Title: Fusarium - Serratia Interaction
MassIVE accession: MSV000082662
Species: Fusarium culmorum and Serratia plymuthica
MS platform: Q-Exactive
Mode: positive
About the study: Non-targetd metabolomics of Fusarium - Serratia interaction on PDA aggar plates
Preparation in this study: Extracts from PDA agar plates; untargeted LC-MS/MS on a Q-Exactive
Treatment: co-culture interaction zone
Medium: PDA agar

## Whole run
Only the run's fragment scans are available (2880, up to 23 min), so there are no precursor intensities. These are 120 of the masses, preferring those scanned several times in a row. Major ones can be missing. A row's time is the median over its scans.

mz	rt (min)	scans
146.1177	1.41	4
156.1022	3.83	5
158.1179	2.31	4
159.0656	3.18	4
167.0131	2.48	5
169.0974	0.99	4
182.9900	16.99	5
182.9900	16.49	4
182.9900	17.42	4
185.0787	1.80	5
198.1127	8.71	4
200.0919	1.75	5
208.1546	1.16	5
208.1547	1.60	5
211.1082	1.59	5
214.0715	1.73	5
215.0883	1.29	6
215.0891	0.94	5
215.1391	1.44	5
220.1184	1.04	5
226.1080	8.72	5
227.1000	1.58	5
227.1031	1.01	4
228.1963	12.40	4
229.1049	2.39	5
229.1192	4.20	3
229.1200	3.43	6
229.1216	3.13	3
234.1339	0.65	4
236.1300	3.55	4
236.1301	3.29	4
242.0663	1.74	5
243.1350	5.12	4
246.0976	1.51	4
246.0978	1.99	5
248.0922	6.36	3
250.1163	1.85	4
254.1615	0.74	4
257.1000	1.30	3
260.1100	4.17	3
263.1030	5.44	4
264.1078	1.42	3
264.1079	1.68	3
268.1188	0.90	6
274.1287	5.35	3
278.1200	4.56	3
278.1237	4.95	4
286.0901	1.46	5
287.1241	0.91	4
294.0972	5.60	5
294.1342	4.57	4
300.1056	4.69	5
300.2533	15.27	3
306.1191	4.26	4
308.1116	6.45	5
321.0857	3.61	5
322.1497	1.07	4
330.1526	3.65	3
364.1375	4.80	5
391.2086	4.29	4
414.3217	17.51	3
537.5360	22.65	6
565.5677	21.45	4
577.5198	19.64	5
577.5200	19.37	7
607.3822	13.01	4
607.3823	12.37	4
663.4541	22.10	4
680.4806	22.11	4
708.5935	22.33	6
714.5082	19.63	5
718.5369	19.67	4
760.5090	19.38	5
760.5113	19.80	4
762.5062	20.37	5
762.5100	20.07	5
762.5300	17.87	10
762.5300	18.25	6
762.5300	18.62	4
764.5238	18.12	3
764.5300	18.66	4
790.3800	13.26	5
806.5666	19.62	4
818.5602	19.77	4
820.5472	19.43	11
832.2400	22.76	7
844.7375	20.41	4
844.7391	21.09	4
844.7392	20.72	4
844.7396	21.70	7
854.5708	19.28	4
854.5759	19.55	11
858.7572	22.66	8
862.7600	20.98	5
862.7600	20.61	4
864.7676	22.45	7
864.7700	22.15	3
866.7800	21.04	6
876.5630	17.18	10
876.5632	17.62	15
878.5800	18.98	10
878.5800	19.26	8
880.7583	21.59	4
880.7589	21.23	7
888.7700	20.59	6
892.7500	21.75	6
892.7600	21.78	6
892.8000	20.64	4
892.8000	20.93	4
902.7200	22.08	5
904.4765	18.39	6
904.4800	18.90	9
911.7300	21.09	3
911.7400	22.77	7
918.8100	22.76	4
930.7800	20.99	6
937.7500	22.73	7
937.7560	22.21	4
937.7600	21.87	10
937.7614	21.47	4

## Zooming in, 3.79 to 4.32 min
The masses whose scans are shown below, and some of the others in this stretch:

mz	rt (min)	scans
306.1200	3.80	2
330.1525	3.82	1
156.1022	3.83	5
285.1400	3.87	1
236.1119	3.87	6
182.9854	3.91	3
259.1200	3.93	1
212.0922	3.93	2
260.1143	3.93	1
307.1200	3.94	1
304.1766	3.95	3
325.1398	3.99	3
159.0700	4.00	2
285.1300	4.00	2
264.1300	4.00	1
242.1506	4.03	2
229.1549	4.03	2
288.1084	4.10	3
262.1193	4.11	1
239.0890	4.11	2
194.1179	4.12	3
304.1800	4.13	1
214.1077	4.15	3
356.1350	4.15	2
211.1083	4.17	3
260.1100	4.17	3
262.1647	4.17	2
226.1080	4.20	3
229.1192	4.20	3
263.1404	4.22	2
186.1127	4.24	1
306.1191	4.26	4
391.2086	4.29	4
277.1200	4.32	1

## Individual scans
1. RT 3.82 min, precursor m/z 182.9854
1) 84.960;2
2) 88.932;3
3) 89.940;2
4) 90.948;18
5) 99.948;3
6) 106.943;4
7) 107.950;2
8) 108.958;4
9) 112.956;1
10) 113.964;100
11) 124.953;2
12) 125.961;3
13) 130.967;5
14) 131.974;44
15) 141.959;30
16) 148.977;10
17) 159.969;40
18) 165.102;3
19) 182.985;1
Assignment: Probably not a sample metabolite as such: iron adduct ion, FeC5H7N2O2+. Estimated probability 0.91.

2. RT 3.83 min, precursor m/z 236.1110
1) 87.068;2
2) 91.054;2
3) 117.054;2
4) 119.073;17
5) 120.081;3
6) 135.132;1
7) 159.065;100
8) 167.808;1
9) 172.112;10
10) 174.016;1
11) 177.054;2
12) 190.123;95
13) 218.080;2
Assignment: Likely triacetin, CC(=O)OCC(COC(C)=O)OC(C)=O (C9H14O6, [M+NH4]+). A better scan would help confirm this. Estimated probability 0.71.
Structure candidates for C9H14O6 [M+NH4]+, most likely first: triacetin, CC(=O)OCC(COC(C)=O)OC(C)=O: 0.71; 1,1-diacetyloxypropan-2-yl acetate, CC(=O)OC(C)C(OC(C)=O)OC(C)=O: 0.03; not listed: 0.26
Peak formulas, by exact mass: 159.065 C7H11O4+ (loss of C2H7NO2)

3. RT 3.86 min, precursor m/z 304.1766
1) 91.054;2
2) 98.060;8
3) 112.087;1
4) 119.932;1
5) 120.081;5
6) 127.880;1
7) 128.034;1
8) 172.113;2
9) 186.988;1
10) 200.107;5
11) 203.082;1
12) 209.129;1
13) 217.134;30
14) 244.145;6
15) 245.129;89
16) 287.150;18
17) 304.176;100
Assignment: [M+H]+ of C15H21N5O2; probably N=C(N)NCCCC1NC(=O)C(Cc2ccccc2)NC1=O or a near isomer. Estimated probability 0.74.
Peak formulas, by exact mass: 98.060 C5H8NO+; 120.081 C8H10N+; 200.107 C13H14NO+; 217.134 C13H17N2O+ (loss of C2H5N3O); 244.145 C14H18N3O+ (loss of CH4N2O); 245.129 C14H17N2O2+ (loss of CH5N3); 287.150 C15H19N4O2+ (loss of NH3); 304.176 C15H22N5O2+ (precursor)

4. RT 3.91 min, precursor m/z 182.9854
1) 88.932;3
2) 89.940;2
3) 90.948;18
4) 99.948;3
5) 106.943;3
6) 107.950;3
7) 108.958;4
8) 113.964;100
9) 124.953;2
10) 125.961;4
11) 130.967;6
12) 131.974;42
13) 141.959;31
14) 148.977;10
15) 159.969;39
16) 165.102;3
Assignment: Probably not a sample metabolite as such: iron adduct ion, FeC5H7N2O2+. Estimated probability 0.91.

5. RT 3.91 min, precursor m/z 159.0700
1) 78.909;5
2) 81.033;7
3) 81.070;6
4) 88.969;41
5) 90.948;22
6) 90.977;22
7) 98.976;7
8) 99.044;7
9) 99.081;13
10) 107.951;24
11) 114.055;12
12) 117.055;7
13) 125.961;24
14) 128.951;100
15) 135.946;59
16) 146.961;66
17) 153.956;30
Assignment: Likely inorganic or metal-containing ion. Estimated probability 0.80.

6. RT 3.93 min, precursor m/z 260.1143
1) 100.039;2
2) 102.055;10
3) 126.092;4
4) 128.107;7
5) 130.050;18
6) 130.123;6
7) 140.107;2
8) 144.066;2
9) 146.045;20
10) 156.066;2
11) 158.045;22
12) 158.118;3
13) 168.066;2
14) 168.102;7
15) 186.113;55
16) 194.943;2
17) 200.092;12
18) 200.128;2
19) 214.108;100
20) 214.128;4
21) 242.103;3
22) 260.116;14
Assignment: Ion C11H18NO6+, likely [M+H]+ of C11H17NO6; structure open. Estimated probability 0.98. Class: Carboxylic acids and derivatives.
Structure candidates for C11H17NO6 [M+H]+, most likely first: CC(C)CC(C(=O)O)N1C(=O)COCC1C(=O)O (in silico): 0.06; COC(=O)C1OC1C(=O)NC(CC(C)C)C(=O)O: 0.04; not listed: 0.90
Peak formulas, by exact mass: 102.055 C4H8NO2+; 128.107 C7H14NO+; 130.050 C5H8NO3+; 130.123 C7H16NO+; 146.045 C5H8NO4+; 158.045 C6H8NO4+; 168.102 C9H14NO2+ (loss of C2H4O4); 186.113 C9H16NO3+ (loss of C2H2O3); 200.092 C9H14NO4+ (loss of C2H4O2); 214.108 C10H16NO4+ (loss of CH2O2); 260.116 C11H18NO6+ (precursor)

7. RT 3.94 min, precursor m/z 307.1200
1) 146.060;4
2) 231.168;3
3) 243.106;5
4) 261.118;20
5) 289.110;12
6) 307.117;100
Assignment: Losses from the precursor: H2O to 289.110, CH2O2 + H2O to 243.106.

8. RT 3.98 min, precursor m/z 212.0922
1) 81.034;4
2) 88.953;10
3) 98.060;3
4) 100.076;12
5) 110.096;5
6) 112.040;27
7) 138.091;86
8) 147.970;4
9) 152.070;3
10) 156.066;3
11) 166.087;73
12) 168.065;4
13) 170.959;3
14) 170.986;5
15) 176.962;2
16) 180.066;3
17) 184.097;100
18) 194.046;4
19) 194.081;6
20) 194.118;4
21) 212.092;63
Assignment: The ion is C10H14NO4+. Estimated probability 1.00. Class: Carboxylic acids and derivatives.
Structure candidates for C10H15NO5 [M+H-H2O]+, most likely first: 2-(2-oxopiperidin-1-yl)pentanedioic acid, O=C(O)CCC(C(=O)O)N1CCCCC1=O: 0.12; O=C(O)CCCCN1C(=O)CCC1C(=O)O (in silico): 0.05; not listed: 0.83
Peak formulas, by exact mass: 100.076 C5H10NO+; 110.096 C7H12N+; 112.040 C5H6NO2+; 138.091 C8H12NO+ (loss of C2H2O3); 166.087 C9H12NO2+ (loss of CH2O2); 184.097 C9H14NO3+ (loss of CO); 194.081 C10H12NO3+ (loss of H2O); 212.092 C10H14NO4+ (precursor)

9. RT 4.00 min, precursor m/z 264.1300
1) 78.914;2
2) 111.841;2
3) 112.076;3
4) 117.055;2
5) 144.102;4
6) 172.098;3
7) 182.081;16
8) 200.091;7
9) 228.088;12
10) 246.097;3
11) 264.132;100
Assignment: Tentative composition C11H19N3NaO3+. This ion alone may not settle the call. Estimated probability 0.69.
Peak formulas, by exact mass: 112.076 C6H10NO+; 117.055 C5H9O3+; 144.102 C7H14NO2+; 172.098 C8H14NO3+ (loss of C3H5N2Na); 182.081 C9H12NO3+ (loss of C2H7N2Na); 264.132 C11H19N3NaO3+ (precursor)

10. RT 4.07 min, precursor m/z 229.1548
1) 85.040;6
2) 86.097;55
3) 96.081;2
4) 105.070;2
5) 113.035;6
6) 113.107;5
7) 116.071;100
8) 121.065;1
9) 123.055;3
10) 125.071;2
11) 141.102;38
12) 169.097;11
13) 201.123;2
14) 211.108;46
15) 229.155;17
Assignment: Ion C11H21N2O3+, likely [M+H]+ of C11H20N2O3; structure open. Estimated probability 0.94. Class: Carboxylic acids and derivatives.
Peak formulas, by exact mass: 85.040 C3H5N2O+; 86.097 C5H12N+; 113.035 C4H5N2O2+; 113.107 C6H13N2+; 116.071 C5H10NO2+; 141.102 C7H13N2O+ (loss of C4H8O2); 169.097 C8H13N2O2+ (loss of C3H8O); 229.155 C11H21N2O3+ (precursor)

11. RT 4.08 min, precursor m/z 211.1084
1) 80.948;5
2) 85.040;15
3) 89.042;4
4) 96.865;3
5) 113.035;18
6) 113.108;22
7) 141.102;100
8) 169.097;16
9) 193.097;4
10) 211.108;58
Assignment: The ion is C10H15N2O3+. Estimated probability 0.94. Class: Carboxylic acids and derivatives. Possibly formed in the source.
Peak formulas, by exact mass: 85.040 C3H5N2O+; 113.035 C4H5N2O2+ (loss of C6H10O); 113.108 C6H13N2+ (loss of C4H2O3); 141.102 C7H13N2O+ (loss of C3H2O2); 169.097 C8H13N2O2+ (loss of C2H2O); 211.108 C10H15N2O3+ (precursor)

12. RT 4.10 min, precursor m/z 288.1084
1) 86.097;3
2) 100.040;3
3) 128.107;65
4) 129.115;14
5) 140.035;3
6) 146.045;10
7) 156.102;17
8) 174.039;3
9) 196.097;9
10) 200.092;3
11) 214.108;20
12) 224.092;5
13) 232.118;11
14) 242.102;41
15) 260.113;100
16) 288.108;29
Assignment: Tentative composition C12H18NO7+. Estimated probability 0.79.
Peak formulas, by exact mass: 128.107 C7H14NO+; 146.045 C5H8NO4+; 156.102 C8H14NO2+; 196.097 C10H14NO3+ (loss of C2H4O4); 214.108 C10H16NO4+ (loss of C2H2O3); 224.092 C11H14NO4+ (loss of CH2O2 + H2O); 232.118 C10H18NO5+ (loss of C2O2); 242.102 C11H16NO5+ (loss of CH2O2); 260.113 C11H18NO6+ (loss of CO); 288.108 C12H18NO7+ (precursor)

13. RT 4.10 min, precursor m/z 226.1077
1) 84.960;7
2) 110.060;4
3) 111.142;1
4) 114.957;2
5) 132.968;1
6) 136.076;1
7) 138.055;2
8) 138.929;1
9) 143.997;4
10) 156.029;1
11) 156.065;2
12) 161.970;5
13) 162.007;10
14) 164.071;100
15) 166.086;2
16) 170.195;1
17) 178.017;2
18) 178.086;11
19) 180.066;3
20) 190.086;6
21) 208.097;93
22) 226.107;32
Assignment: Ion C11H16NO4+, likely [M+H]+ of C11H15NO4; structure open. Estimated probability 0.98.
Peak formulas, by exact mass: 164.071 C9H10NO2+ (loss of C2H6O2); 178.086 C10H12NO2+ (loss of CH4O2); 190.086 C11H12NO2+ (loss of 2 H2O); 208.097 C11H14NO3+ (loss of H2O); 226.107 C11H16NO4+ (precursor)

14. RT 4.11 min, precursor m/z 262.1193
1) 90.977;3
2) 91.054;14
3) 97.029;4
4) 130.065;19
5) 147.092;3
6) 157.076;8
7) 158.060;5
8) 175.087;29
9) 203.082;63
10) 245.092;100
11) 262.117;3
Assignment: The ion is C13H16N3O3+. Estimated probability 1.00.
Peak formulas, by exact mass: 91.054 C7H7+; 130.065 C9H8N+; 157.076 C10H9N2+; 158.060 C10H8NO+; 175.087 C10H11N2O+ (loss of C3H5NO2); 203.082 C11H11N2O2+ (loss of C2H5NO); 245.092 C13H13N2O3+ (loss of NH3); 262.117 C13H16N3O3+ (precursor)

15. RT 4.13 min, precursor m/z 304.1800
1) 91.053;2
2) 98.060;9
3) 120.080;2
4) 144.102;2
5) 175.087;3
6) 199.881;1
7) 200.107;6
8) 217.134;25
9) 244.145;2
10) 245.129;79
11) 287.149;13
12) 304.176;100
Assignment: [M+H]+ of C15H21N5O2; a weak lead is N=C(N)NCCCC1NC(=O)C(Cc2ccccc2)NC1=O or something close to it. Estimated probability 0.66. Class: Carboxylic acids and derivatives.
Peak formulas, by exact mass: 98.060 C5H8NO+; 200.107 C13H14NO+; 217.134 C13H17N2O+ (loss of C2H5N3O); 245.129 C14H17N2O2+ (loss of CH5N3); 287.149 C15H19N4O2+ (loss of NH3); 304.176 C15H22N5O2+ (precursor)

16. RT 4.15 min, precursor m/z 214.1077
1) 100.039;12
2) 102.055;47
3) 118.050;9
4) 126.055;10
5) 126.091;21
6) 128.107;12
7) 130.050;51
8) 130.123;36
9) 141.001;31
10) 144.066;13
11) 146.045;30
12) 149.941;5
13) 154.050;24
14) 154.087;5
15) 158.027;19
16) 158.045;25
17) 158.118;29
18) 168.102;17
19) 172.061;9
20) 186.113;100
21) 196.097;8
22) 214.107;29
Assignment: The ion is C10H16NO4+. Estimated probability 0.99.
Peak formulas, by exact mass: 100.039 C4H6NO2+; 102.055 C4H8NO2+; 118.050 C4H8NO3+ (loss of C6H8O); 126.055 C6H8NO2+ (loss of C4H8O2); 126.091 C7H12NO+ (loss of C3H4O3); 128.107 C7H14NO+ (loss of C3H2O3); 130.050 C5H8NO3+ (loss of C5H8O); 130.123 C7H16NO+ (loss of C3O3); 144.066 C6H10NO3+ (loss of C4H6O); 146.045 C5H8NO4+ (loss of C5H8); 154.050 C7H8NO3+ (loss of C3H8O); 154.087 C8H12NO2+ (loss of C2H4O2); 158.045 C6H8NO4+ (loss of C4H8); 158.118 C8H16NO2+ (loss of C2O2); 168.102 C9H14NO2+ (loss of CH2O2); 172.061 C7H10NO4+ (loss of C3H6); 186.113 C9H16NO3+ (loss of CO); 196.097 C10H14NO3+ (loss of H2O); 214.107 C10H16NO4+ (precursor)

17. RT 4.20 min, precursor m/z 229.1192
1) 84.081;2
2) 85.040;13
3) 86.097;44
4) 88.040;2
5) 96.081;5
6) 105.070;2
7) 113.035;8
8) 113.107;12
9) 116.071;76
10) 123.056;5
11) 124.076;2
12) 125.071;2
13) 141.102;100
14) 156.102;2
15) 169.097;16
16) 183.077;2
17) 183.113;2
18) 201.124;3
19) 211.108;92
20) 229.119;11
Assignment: The ion is C10H17N2O4+. Estimated probability 0.91. Class: Carboxylic acids and derivatives.
Peak formulas, by exact mass: 85.040 C3H5N2O+; 86.097 C5H12N+; 96.081 C6H10N+; 113.035 C4H5N2O2+; 113.107 C6H13N2+; 116.071 C5H10NO2+; 123.056 C6H7N2O+; 141.102 C7H13N2O+ (loss of C3H4O3); 169.097 C8H13N2O2+ (loss of C2H4O2); 211.108 C10H15N2O3+ (loss of H2O); 229.119 C10H17N2O4+ (precursor)

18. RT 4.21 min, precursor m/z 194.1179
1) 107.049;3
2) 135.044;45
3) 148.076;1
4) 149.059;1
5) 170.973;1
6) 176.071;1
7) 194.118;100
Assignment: The ion is C11H16NO2+. Estimated probability 0.99.
Peak formulas, by exact mass: 107.049 C7H7O+ (loss of C4H9NO); 135.044 C8H7O2+ (loss of C3H9N); 194.118 C11H16NO2+ (precursor)

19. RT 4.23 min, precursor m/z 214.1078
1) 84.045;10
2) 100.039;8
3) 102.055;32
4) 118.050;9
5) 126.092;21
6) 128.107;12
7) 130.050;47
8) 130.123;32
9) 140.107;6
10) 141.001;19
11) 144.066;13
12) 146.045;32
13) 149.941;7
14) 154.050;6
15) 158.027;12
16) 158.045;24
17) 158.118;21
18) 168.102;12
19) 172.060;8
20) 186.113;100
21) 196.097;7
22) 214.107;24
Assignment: The ion is C10H16NO4+. Estimated probability 0.99.
Peak formulas, by exact mass: 84.045 C4H6NO+; 100.039 C4H6NO2+; 102.055 C4H8NO2+; 118.050 C4H8NO3+ (loss of C6H8O); 126.092 C7H12NO+ (loss of C3H4O3); 128.107 C7H14NO+ (loss of C3H2O3); 130.050 C5H8NO3+ (loss of C5H8O); 130.123 C7H16NO+ (loss of C3O3); 140.107 C8H14NO+ (loss of C2H2O3); 144.066 C6H10NO3+ (loss of C4H6O); 146.045 C5H8NO4+ (loss of C5H8); 154.050 C7H8NO3+ (loss of C3H8O); 158.045 C6H8NO4+ (loss of C4H8); 158.118 C8H16NO2+ (loss of C2O2); 168.102 C9H14NO2+ (loss of CH2O2); 172.060 C7H10NO4+ (loss of C3H6); 186.113 C9H16NO3+ (loss of CO); 196.097 C10H14NO3+ (loss of H2O); 214.107 C10H16NO4+ (precursor)

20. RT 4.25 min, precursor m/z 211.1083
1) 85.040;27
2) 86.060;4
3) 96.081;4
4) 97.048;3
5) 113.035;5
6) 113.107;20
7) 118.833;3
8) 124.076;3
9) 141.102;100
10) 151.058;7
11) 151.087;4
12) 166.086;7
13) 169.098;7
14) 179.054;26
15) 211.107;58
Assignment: The ion is C10H15N2O3+. Possibly formed in the source. Estimated probability 0.94.
Peak formulas, by exact mass: 85.040 C3H5N2O+; 86.060 C4H8NO+; 96.081 C6H10N+; 113.035 C4H5N2O2+ (loss of C6H10O); 113.107 C6H13N2+ (loss of C4H2O3); 141.102 C7H13N2O+ (loss of C3H2O2); 166.086 C9H12NO2+ (loss of CH3NO); 169.098 C8H13N2O2+ (loss of C2H2O); 211.107 C10H15N2O3+ (precursor)

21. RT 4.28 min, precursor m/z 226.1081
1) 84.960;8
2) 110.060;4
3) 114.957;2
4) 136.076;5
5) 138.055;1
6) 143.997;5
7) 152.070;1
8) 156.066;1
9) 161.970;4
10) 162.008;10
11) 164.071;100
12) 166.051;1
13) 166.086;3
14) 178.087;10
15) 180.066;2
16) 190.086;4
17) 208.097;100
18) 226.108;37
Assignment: Ion C11H16NO4+, likely [M+H]+ of C11H15NO4; structure open. Estimated probability 0.98.
Peak formulas, by exact mass: 110.060 C6H8NO+; 136.076 C8H10NO+ (loss of C3H6O3); 164.071 C9H10NO2+ (loss of C2H6O2); 178.087 C10H12NO2+ (loss of CH4O2); 190.086 C11H12NO2+ (loss of 2 H2O); 208.097 C11H14NO3+ (loss of H2O); 226.108 C11H16NO4+ (precursor)

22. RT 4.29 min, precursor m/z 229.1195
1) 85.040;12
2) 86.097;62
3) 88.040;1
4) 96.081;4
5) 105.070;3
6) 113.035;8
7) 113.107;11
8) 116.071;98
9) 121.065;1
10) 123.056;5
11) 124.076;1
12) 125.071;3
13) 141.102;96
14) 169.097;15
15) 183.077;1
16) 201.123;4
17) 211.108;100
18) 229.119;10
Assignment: The ion is C10H17N2O4+. Estimated probability 0.91. Class: Carboxylic acids and derivatives.
Peak formulas, by exact mass: 85.040 C3H5N2O+; 86.097 C5H12N+; 96.081 C6H10N+; 113.035 C4H5N2O2+; 113.107 C6H13N2+; 116.071 C5H10NO2+; 123.056 C6H7N2O+; 141.102 C7H13N2O+ (loss of C3H4O3); 169.097 C8H13N2O2+ (loss of C2H4O2); 201.123 C9H17N2O3+ (loss of CO); 211.108 C10H15N2O3+ (loss of H2O); 229.119 C10H17N2O4+ (precursor)

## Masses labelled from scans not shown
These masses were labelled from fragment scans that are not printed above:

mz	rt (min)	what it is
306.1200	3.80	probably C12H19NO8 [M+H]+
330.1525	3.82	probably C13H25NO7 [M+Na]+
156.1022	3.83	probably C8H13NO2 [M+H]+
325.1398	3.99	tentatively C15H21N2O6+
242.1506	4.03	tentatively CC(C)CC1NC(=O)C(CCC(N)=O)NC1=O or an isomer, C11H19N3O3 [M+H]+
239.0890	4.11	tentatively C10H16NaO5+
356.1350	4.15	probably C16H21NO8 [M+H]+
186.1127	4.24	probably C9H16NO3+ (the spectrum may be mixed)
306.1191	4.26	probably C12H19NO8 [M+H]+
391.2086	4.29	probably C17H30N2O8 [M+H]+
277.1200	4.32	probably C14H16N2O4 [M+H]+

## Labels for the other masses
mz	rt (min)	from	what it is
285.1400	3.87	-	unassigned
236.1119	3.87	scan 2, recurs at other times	likely triacetin, C9H14O6 [M+NH4]+ (perhaps background, or a peak's tail)
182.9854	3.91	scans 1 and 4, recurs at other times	probably an iron adduct ion (perhaps background, or a peak's tail)
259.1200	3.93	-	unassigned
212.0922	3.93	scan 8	C10H14NO4+
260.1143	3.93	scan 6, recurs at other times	probably C11H17NO6 [M+H]+ (perhaps background, or a peak's tail)
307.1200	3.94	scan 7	unassigned
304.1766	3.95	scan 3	likely N=C(N)NCCCC1NC(=O)C(Cc2ccccc2)NC1=O or an isomer, C15H21N5O2 [M+H]+
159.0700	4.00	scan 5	probably an inorganic or metal-containing ion
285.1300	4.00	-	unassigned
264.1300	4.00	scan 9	tentatively C11H19N3NaO3+
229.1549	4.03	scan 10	probably C11H20N2O3 [M+H]+
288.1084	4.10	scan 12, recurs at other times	tentatively C12H18NO7+ (perhaps background, or a peak's tail)
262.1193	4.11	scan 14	C13H16N3O3+
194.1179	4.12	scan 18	C11H16NO2+
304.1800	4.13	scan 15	tentatively N=C(N)NCCCC1NC(=O)C(Cc2ccccc2)NC1=O or an isomer, C15H21N5O2 [M+H]+
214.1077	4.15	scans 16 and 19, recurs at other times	C10H16NO4+ (perhaps background, or a peak's tail)
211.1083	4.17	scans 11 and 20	C10H15N2O3+
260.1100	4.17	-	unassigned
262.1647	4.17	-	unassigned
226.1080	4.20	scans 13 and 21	probably C11H15NO4 [M+H]+
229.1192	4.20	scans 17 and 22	C10H17N2O4+
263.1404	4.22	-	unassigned